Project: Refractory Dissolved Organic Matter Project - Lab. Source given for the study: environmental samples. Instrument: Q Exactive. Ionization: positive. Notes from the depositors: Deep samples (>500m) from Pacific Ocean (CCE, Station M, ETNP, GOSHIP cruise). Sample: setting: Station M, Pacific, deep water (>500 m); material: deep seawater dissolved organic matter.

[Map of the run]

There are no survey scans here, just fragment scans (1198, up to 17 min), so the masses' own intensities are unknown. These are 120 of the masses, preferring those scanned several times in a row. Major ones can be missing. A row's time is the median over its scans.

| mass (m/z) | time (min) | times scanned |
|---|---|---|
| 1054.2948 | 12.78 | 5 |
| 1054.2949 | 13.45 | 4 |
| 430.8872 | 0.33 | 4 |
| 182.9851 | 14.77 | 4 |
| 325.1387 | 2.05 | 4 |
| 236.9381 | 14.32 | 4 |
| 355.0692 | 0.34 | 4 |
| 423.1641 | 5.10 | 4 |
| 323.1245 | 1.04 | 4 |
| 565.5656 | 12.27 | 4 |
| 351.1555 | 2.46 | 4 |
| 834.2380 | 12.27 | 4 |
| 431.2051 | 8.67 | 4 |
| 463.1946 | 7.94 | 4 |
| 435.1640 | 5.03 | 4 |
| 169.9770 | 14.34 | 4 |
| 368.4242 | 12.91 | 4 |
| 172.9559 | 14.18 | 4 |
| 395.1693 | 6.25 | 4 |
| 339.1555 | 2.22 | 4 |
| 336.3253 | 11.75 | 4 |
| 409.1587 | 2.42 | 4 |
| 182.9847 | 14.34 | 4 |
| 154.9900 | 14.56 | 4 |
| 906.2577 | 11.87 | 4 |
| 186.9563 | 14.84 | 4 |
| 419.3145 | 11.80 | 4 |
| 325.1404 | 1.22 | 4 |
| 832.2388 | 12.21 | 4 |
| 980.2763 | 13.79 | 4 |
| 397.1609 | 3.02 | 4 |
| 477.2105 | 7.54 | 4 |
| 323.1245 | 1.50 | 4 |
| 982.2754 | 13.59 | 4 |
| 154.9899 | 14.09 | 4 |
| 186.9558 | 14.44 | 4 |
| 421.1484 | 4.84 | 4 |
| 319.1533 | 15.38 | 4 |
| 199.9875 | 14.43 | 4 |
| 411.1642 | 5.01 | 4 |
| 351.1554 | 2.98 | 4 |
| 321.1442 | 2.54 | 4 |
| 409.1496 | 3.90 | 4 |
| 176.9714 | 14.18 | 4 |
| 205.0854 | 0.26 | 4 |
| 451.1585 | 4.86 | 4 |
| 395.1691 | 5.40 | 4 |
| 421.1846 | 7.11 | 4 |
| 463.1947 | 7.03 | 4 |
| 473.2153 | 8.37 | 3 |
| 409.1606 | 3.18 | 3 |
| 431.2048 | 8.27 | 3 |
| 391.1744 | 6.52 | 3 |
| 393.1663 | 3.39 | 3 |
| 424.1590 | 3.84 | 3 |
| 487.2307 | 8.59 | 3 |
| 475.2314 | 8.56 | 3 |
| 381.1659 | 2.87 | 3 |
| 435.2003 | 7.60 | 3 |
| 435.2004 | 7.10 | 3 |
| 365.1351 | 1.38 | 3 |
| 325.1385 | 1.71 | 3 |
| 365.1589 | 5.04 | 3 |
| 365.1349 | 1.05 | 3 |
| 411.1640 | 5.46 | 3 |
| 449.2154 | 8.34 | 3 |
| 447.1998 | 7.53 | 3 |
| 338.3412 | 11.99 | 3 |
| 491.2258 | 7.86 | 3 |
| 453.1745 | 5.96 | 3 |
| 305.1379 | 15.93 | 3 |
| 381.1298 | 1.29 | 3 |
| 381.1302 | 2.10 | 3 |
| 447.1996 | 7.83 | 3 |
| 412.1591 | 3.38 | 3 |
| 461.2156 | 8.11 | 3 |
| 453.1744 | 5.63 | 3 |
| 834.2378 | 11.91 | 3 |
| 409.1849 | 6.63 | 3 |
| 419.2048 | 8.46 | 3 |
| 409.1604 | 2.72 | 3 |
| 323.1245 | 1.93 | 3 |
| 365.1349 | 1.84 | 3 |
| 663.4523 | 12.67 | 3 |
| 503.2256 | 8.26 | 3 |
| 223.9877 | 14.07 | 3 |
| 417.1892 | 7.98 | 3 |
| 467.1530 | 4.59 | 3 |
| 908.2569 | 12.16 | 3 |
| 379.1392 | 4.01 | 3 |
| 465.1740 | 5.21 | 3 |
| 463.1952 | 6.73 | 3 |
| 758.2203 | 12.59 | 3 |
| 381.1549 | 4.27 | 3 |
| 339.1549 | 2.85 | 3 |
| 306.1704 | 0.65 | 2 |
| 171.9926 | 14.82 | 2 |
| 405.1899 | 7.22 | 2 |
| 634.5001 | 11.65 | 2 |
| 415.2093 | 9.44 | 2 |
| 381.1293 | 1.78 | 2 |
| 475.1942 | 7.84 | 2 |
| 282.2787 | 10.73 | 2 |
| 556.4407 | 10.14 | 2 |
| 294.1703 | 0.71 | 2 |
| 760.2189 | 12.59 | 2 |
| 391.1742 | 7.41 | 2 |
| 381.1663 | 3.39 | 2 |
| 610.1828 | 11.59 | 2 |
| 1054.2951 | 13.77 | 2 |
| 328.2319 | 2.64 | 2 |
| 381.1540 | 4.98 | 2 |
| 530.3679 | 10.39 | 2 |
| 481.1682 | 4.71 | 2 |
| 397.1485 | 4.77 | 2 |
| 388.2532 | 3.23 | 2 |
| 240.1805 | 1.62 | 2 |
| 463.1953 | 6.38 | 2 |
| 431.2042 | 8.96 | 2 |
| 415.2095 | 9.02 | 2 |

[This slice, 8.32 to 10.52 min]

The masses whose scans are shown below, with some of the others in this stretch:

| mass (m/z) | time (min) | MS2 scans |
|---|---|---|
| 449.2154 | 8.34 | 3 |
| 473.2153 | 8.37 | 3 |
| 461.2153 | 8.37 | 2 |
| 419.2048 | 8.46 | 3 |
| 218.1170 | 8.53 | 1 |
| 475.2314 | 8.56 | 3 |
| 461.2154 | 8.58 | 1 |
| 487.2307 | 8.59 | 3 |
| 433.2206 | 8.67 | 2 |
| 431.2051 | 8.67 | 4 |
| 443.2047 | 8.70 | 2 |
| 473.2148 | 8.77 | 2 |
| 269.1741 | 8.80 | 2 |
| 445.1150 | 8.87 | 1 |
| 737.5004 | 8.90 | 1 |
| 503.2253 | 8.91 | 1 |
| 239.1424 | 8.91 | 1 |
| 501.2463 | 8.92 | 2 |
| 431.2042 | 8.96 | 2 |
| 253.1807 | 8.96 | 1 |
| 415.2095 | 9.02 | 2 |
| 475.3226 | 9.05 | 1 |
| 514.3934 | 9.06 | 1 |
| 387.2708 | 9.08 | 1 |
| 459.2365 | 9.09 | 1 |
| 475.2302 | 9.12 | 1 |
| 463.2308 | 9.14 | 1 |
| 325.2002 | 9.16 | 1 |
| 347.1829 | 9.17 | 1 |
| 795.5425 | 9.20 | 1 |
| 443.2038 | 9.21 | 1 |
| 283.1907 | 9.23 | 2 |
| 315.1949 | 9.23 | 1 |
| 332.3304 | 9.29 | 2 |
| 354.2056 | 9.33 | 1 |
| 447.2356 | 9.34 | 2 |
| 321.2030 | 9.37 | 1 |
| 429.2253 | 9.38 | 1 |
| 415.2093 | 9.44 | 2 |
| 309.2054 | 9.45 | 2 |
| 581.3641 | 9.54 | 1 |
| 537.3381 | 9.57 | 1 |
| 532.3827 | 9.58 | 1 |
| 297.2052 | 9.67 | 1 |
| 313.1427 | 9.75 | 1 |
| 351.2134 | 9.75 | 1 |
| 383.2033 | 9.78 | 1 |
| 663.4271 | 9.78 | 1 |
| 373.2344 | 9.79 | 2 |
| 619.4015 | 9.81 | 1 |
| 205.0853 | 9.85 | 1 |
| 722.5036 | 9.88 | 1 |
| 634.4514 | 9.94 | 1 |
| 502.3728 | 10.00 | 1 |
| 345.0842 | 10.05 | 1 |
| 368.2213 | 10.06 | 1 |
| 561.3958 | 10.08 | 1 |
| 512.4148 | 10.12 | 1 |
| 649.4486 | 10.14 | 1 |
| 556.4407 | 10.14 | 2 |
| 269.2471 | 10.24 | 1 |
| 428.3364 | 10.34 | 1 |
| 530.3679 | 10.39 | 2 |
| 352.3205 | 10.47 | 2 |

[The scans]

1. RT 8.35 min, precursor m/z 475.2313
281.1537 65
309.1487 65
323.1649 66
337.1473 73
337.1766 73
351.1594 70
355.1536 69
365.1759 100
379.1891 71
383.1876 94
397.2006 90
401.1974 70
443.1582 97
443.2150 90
Tentative composition C26H35O8+.

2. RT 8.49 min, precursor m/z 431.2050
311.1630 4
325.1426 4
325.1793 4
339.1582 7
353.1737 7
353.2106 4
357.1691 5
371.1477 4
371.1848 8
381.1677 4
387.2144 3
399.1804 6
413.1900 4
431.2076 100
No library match. Formula candidates: C24H31O7+, score 0.70. Top candidate: [M+H]+ of C24H30O7. Under C24H31O7+: fragments: 387.2144 C23H31O5+, 381.1677 C23H25O5+, 371.1848 C22H27O5+, 371.1477 C21H23O6+, 357.1691 C21H25O5+, 353.2106 C23H29O3+, 353.1737 C22H25O4+, 339.1582 C21H23O4+, 325.1793 C21H25O3+, 325.1426 C20H21O4+, 311.1630 C20H23O3+. Neutral losses: CO2 to 387.2144.

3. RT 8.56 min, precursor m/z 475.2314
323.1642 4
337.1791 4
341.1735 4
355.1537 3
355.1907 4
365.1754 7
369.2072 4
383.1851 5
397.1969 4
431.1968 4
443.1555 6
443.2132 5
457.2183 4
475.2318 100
Tentative composition C26H35O8+.

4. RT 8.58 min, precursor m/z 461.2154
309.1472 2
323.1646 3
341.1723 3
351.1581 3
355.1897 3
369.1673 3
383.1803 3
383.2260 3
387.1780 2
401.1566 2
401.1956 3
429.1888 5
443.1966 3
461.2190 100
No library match. No confident formula. Neutral losses: CH4O to 429.1888.

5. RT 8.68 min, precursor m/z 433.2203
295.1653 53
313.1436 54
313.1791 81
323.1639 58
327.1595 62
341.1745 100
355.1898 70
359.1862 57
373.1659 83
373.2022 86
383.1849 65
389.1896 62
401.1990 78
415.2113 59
Tentative composition C24H33O7+. A better scan would help confirm this.

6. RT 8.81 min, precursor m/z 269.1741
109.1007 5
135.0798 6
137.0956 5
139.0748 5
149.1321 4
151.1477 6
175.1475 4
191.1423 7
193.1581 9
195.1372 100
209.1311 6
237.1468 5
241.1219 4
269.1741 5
Likely formula C15H24O4 ([M+H]+, ion C15H25O4+). Estimated probability 0.82.
Peaks:
- 109.1007: C8H13+
- 135.0798: C9H11O+
- 137.0956: C9H13O+
- 139.0748: C8H11O2+
- 149.1321: C11H17+
- 151.1477: C11H19+
- 191.1423: C13H19O+
- 193.1581: C13H21O+
- 195.1372: C12H19O2+
- 237.1468: C14H21O3+
- 269.1741: C15H25O4+ (precursor)

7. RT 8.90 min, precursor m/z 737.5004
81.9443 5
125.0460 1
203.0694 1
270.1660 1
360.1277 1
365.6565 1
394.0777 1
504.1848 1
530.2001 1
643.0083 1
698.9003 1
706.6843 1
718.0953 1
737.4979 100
Composition C36H74NaO13+; not identified further. Another ion of the same compound would help confirm this.

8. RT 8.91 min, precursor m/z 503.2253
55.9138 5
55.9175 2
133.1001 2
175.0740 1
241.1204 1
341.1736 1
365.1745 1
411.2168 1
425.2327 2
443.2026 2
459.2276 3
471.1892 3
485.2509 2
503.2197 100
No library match. No confident formula. Neutral losses: C2H4O2 to 443.2026.

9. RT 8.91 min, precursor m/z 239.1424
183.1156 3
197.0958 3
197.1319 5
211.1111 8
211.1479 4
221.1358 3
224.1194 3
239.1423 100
The ion is best explained as C17H19O+.
Peaks:
- 183.1156: C14H15+
- 197.0958: C14H13O+
- 197.1319: C15H17+
- 211.1111: C15H15O+
- 211.1479: C16H19+
- 224.1194: C16H16O+•
- 239.1423: C17H19O+ (precursor)

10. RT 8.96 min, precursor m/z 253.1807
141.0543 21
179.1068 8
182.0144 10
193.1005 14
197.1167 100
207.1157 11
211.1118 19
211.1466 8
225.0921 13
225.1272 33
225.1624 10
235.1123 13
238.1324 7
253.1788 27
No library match. No confident formula. Neutral losses: C4H8 to 197.1167. Fragments with one fitting formula: 141.0543 C7H9O3+.

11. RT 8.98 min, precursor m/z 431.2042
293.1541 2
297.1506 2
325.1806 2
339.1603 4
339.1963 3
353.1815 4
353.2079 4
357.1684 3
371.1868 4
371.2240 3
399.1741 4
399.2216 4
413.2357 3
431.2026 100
Tentative composition C24H31O7+. A better scan would help confirm this.

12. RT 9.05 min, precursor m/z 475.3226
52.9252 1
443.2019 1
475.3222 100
Tentative composition C23H48NaO8+. Another ion of the same compound would help confirm this.

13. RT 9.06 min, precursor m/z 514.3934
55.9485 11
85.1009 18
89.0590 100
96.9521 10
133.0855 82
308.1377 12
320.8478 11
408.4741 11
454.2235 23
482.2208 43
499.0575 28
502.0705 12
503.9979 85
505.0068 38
Composition C25H56NO9+; not identified further. A better scan would help confirm this.

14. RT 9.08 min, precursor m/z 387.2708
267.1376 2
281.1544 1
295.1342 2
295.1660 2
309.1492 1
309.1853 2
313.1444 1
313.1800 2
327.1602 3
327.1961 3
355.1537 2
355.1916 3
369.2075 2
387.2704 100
Tentative composition C19H40NaO6+. Another ion of the same compound would help confirm this.

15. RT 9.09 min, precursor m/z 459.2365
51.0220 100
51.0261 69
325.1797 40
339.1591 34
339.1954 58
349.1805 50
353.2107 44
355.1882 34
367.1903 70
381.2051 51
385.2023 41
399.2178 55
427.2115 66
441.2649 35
Tentative composition C26H35O7+.

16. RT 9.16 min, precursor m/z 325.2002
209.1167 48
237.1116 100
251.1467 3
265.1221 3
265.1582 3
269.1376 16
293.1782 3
Likely formula C18H28O5 ([M+H]+, ion C18H29O5+). A better scan would help confirm this. Estimated probability 0.82.
Peaks:
- 209.1167: C12H17O3+
- 237.1116: C13H17O4+
- 269.1376: C14H21O5+

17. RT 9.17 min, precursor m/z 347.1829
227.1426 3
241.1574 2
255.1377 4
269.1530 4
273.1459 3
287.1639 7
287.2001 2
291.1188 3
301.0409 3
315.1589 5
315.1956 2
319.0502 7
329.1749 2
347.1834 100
Comes out with scan 16, and the two masses fit one molecule, C18H28O5, as [M+H]+ there and [M+Na]+ here. From this scan alone: Tentative composition C20H27O5+. Estimated probability 0.79.
Peaks:
- 227.1426: C16H19O+
- 241.1574: C17H21O+
- 255.1377: C17H19O2+
- 269.1530: C18H21O2+
- 287.1639: C18H23O3+
- 347.1834: C20H27O5+ (precursor)

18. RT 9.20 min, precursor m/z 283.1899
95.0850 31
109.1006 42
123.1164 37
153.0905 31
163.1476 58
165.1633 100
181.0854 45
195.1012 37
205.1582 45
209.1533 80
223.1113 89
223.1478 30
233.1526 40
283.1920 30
Likely formula C16H26O4 ([M+H]+, ion C16H27O4+). Estimated probability 0.81.
Peaks:
- 95.0850: C7H11+
- 109.1006: C8H13+
- 123.1164: C9H15+
- 153.0905: C9H13O2+
- 163.1476: C12H19+
- 165.1633: C12H21+
- 181.0854: C10H13O3+
- 195.1012: C11H15O3+
- 205.1582: C14H21O+
- 209.1533: C13H21O2+
- 233.1526: C15H21O2+
- 283.1920: C16H27O4+ (precursor)

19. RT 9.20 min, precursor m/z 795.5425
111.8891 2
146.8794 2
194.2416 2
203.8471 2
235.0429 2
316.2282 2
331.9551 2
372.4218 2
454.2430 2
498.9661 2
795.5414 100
Tentative composition C39H80NaO14+. Another ion of the same compound would help confirm this.

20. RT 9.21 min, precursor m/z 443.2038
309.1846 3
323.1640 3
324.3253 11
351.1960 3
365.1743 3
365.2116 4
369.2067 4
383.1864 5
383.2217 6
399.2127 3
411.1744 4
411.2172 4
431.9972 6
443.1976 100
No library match. No confident formula. Neutral losses: CO2 to 399.2127.

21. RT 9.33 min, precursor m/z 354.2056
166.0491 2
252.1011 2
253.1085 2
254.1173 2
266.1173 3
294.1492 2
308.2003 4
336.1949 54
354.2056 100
Composition C22H28NO3+; not identified further. Estimated probability 1.00.
Peaks:
- 254.1173: C16H16NO2+
- 266.1173: C17H16NO2+
- 308.2003: C21H26NO+
- 336.1949: C22H26NO2+
- 354.2056: C22H28NO3+ (precursor)

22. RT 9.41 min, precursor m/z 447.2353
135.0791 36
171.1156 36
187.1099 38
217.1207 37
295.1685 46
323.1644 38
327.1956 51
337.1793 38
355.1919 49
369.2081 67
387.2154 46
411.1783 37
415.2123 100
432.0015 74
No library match. No confident formula. Fragments with one fitting formula: 171.1156 C13H15+.

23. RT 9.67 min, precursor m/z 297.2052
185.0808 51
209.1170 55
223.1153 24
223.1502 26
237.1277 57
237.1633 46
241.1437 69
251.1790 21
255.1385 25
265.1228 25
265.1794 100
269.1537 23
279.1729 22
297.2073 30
Tentative composition C17H29O4+.

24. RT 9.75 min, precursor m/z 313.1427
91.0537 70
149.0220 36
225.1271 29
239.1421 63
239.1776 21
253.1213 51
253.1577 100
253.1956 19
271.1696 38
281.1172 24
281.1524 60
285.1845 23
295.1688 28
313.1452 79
Composition C19H21O4+; not identified further. Estimated probability 1.00.
Peaks:
- 91.0537: C7H7+
- 149.0220: C8H5O3+
- 225.1271: C16H17O+
- 239.1421: C17H19O+
- 253.1213: C17H17O2+
- 313.1452: C19H21O4+ (precursor)

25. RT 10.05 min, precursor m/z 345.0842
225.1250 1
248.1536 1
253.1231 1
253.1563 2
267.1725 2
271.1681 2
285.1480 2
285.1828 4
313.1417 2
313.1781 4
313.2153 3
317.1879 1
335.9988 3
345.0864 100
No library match. No confident formula.

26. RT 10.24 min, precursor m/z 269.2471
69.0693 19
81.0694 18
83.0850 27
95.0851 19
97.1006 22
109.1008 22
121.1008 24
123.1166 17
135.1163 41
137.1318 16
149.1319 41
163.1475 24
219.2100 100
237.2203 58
Composition C17H33O2+; not identified further. Estimated probability 1.00. Likely class: Fatty Acyls.
Possible structures for C17H34O3 [M+H-H2O]+ (probability):
- methyl 7-hydroxyhexadecanoate, CCCCCCCCCC(O)CCCCCC(=O)OC (7%)
- methyl 10-hydroxyhexadecanoate, CCCCCCC(O)CCCCCCCCC(=O)OC (7%)
- methyl 8-hydroxyhexadecanoate, CCCCCCCCC(O)CCCCCCC(=O)OC (6%)
- methyl 6-hydroxyhexadecanoate, CCCCCCCCCCC(O)CCCCC(=O)OC (5%)
- methyl 9-hydroxyhexadecanoate, CCCCCCCC(O)CCCCCCCC(=O)OC (3%)
- other (72%)
Peaks:
- 69.0693: C5H9+
- 81.0694: C6H9+
- 83.0850: C6H11+
- 95.0851: C7H11+
- 97.1006: C7H13+
- 109.1008: C8H13+
- 121.1008: C9H13+
- 123.1166: C9H15+
- 135.1163: C10H15+
- 137.1318: C10H17+
- 219.2100: C16H27+
- 237.2203: C16H29O+

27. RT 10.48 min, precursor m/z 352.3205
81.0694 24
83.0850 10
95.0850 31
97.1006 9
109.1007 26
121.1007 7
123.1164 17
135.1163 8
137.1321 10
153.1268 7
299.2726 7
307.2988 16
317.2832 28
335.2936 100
Composition C22H42NO2+; not identified further. Estimated probability 0.99.
Peaks:
- 81.0694: C6H9+
- 83.0850: C6H11+
- 95.0850: C7H11+
- 97.1006: C7H13+
- 109.1007: C8H13+
- 121.1007: C9H13+
- 123.1164: C9H15+
- 135.1163: C10H15+
- 137.1321: C10H17+
- 153.1268: C10H17O+
- 299.2726: C22H35+
- 307.2988: C21H39O+
- 317.2832: C22H37O+
- 335.2936: C22H39O2+

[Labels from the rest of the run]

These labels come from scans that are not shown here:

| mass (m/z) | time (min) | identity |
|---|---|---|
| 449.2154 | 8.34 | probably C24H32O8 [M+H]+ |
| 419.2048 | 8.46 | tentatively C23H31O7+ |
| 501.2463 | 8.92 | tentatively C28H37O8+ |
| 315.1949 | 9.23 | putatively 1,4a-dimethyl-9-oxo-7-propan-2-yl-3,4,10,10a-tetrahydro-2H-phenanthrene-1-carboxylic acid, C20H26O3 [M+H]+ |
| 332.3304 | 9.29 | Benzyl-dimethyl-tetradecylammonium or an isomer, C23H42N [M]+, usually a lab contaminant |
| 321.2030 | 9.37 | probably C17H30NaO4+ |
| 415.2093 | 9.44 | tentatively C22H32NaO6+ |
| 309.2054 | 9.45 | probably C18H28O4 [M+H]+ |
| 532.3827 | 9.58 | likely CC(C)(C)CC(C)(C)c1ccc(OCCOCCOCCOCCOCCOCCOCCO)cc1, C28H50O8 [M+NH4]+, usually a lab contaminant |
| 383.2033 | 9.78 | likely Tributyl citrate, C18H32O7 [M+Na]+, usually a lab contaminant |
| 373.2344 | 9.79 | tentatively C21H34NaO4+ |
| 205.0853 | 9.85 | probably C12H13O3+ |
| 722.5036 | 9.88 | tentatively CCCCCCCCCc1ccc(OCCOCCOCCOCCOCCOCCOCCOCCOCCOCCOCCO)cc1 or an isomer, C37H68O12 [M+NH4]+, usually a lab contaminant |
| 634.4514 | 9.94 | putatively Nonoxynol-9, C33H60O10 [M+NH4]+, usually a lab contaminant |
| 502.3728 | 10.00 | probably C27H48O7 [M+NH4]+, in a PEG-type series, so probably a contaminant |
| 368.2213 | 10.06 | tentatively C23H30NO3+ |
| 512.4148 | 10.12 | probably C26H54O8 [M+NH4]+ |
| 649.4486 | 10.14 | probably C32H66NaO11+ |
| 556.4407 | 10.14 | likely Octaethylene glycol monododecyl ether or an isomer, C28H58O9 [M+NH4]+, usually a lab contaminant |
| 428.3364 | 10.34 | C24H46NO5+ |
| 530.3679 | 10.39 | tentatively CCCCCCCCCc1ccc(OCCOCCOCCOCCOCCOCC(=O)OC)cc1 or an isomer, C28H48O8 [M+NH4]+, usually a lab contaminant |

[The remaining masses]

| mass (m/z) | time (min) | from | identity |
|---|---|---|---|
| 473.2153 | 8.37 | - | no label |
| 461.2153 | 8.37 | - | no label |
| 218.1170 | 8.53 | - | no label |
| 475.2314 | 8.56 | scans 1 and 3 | tentatively C26H35O8+ |
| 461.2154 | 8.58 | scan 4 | no label |
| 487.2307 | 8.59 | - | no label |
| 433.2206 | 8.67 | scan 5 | tentatively C24H33O7+ |
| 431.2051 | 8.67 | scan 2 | no label |
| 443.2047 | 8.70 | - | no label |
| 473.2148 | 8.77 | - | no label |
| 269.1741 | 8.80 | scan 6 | probably C15H24O4 [M+H]+ |
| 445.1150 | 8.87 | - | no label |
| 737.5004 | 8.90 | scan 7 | probably C36H74NaO13+ |
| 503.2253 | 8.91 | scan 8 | no label |
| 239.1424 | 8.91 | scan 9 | C17H19O+ |
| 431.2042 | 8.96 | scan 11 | tentatively C24H31O7+ |
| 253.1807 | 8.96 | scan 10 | no label |
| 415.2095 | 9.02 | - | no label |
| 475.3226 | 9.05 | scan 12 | tentatively C23H48NaO8+ |
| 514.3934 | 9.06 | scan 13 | probably C25H56NO9+ |
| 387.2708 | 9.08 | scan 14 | tentatively C19H40NaO6+ |
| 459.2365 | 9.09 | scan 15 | tentatively C26H35O7+ |
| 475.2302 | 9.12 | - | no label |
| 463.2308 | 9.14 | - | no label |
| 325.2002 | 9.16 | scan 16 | probably C18H28O5 [M+H]+ |
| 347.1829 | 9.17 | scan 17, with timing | tentatively C20H27O5+, though it may just be [M+Na]+ of the molecule that gives 325.2002 (C18H28O5) |
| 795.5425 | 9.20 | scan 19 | tentatively C39H80NaO14+ |
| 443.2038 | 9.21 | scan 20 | no label |
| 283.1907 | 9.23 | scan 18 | probably C16H26O4 [M+H]+ |
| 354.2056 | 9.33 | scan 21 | C22H28NO3+ |
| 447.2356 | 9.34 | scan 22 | no label |
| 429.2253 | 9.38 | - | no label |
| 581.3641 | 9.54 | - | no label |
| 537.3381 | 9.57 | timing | probably [M+Na]+ of the molecule that gives 532.3827 (C28H50O8), usually a lab contaminant |
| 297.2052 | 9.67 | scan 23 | tentatively C17H29O4+ |
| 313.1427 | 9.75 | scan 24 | C19H21O4+ |
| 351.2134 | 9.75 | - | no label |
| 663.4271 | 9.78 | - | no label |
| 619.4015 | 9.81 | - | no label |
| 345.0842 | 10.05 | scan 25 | no label |
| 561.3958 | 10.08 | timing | probably [M+Na]+ of the molecule that gives 556.4407 (likely Octaethylene glycol monododecyl ether or an isomer), usually a lab contaminant |
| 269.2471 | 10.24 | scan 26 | C17H33O2+ |
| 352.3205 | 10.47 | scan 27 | C22H42NO2+ |

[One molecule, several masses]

- At 9.58 min, 2 masses probably come from one molecule, likely CC(C)(C)CC(C)(C)c1ccc(OCCOCCOCCOCCOCCOCCOCCO)cc1 (C28H50O8), usually a lab contaminant: 532.3827 [M+NH4]+ and 537.3381 [M+Na]+.
- At 10.14 min, 2 masses probably come from one molecule, likely Octaethylene glycol monododecyl ether or an isomer (C28H58O9), usually a lab contaminant: 556.4407 [M+NH4]+ and 561.3958 [M+Na]+.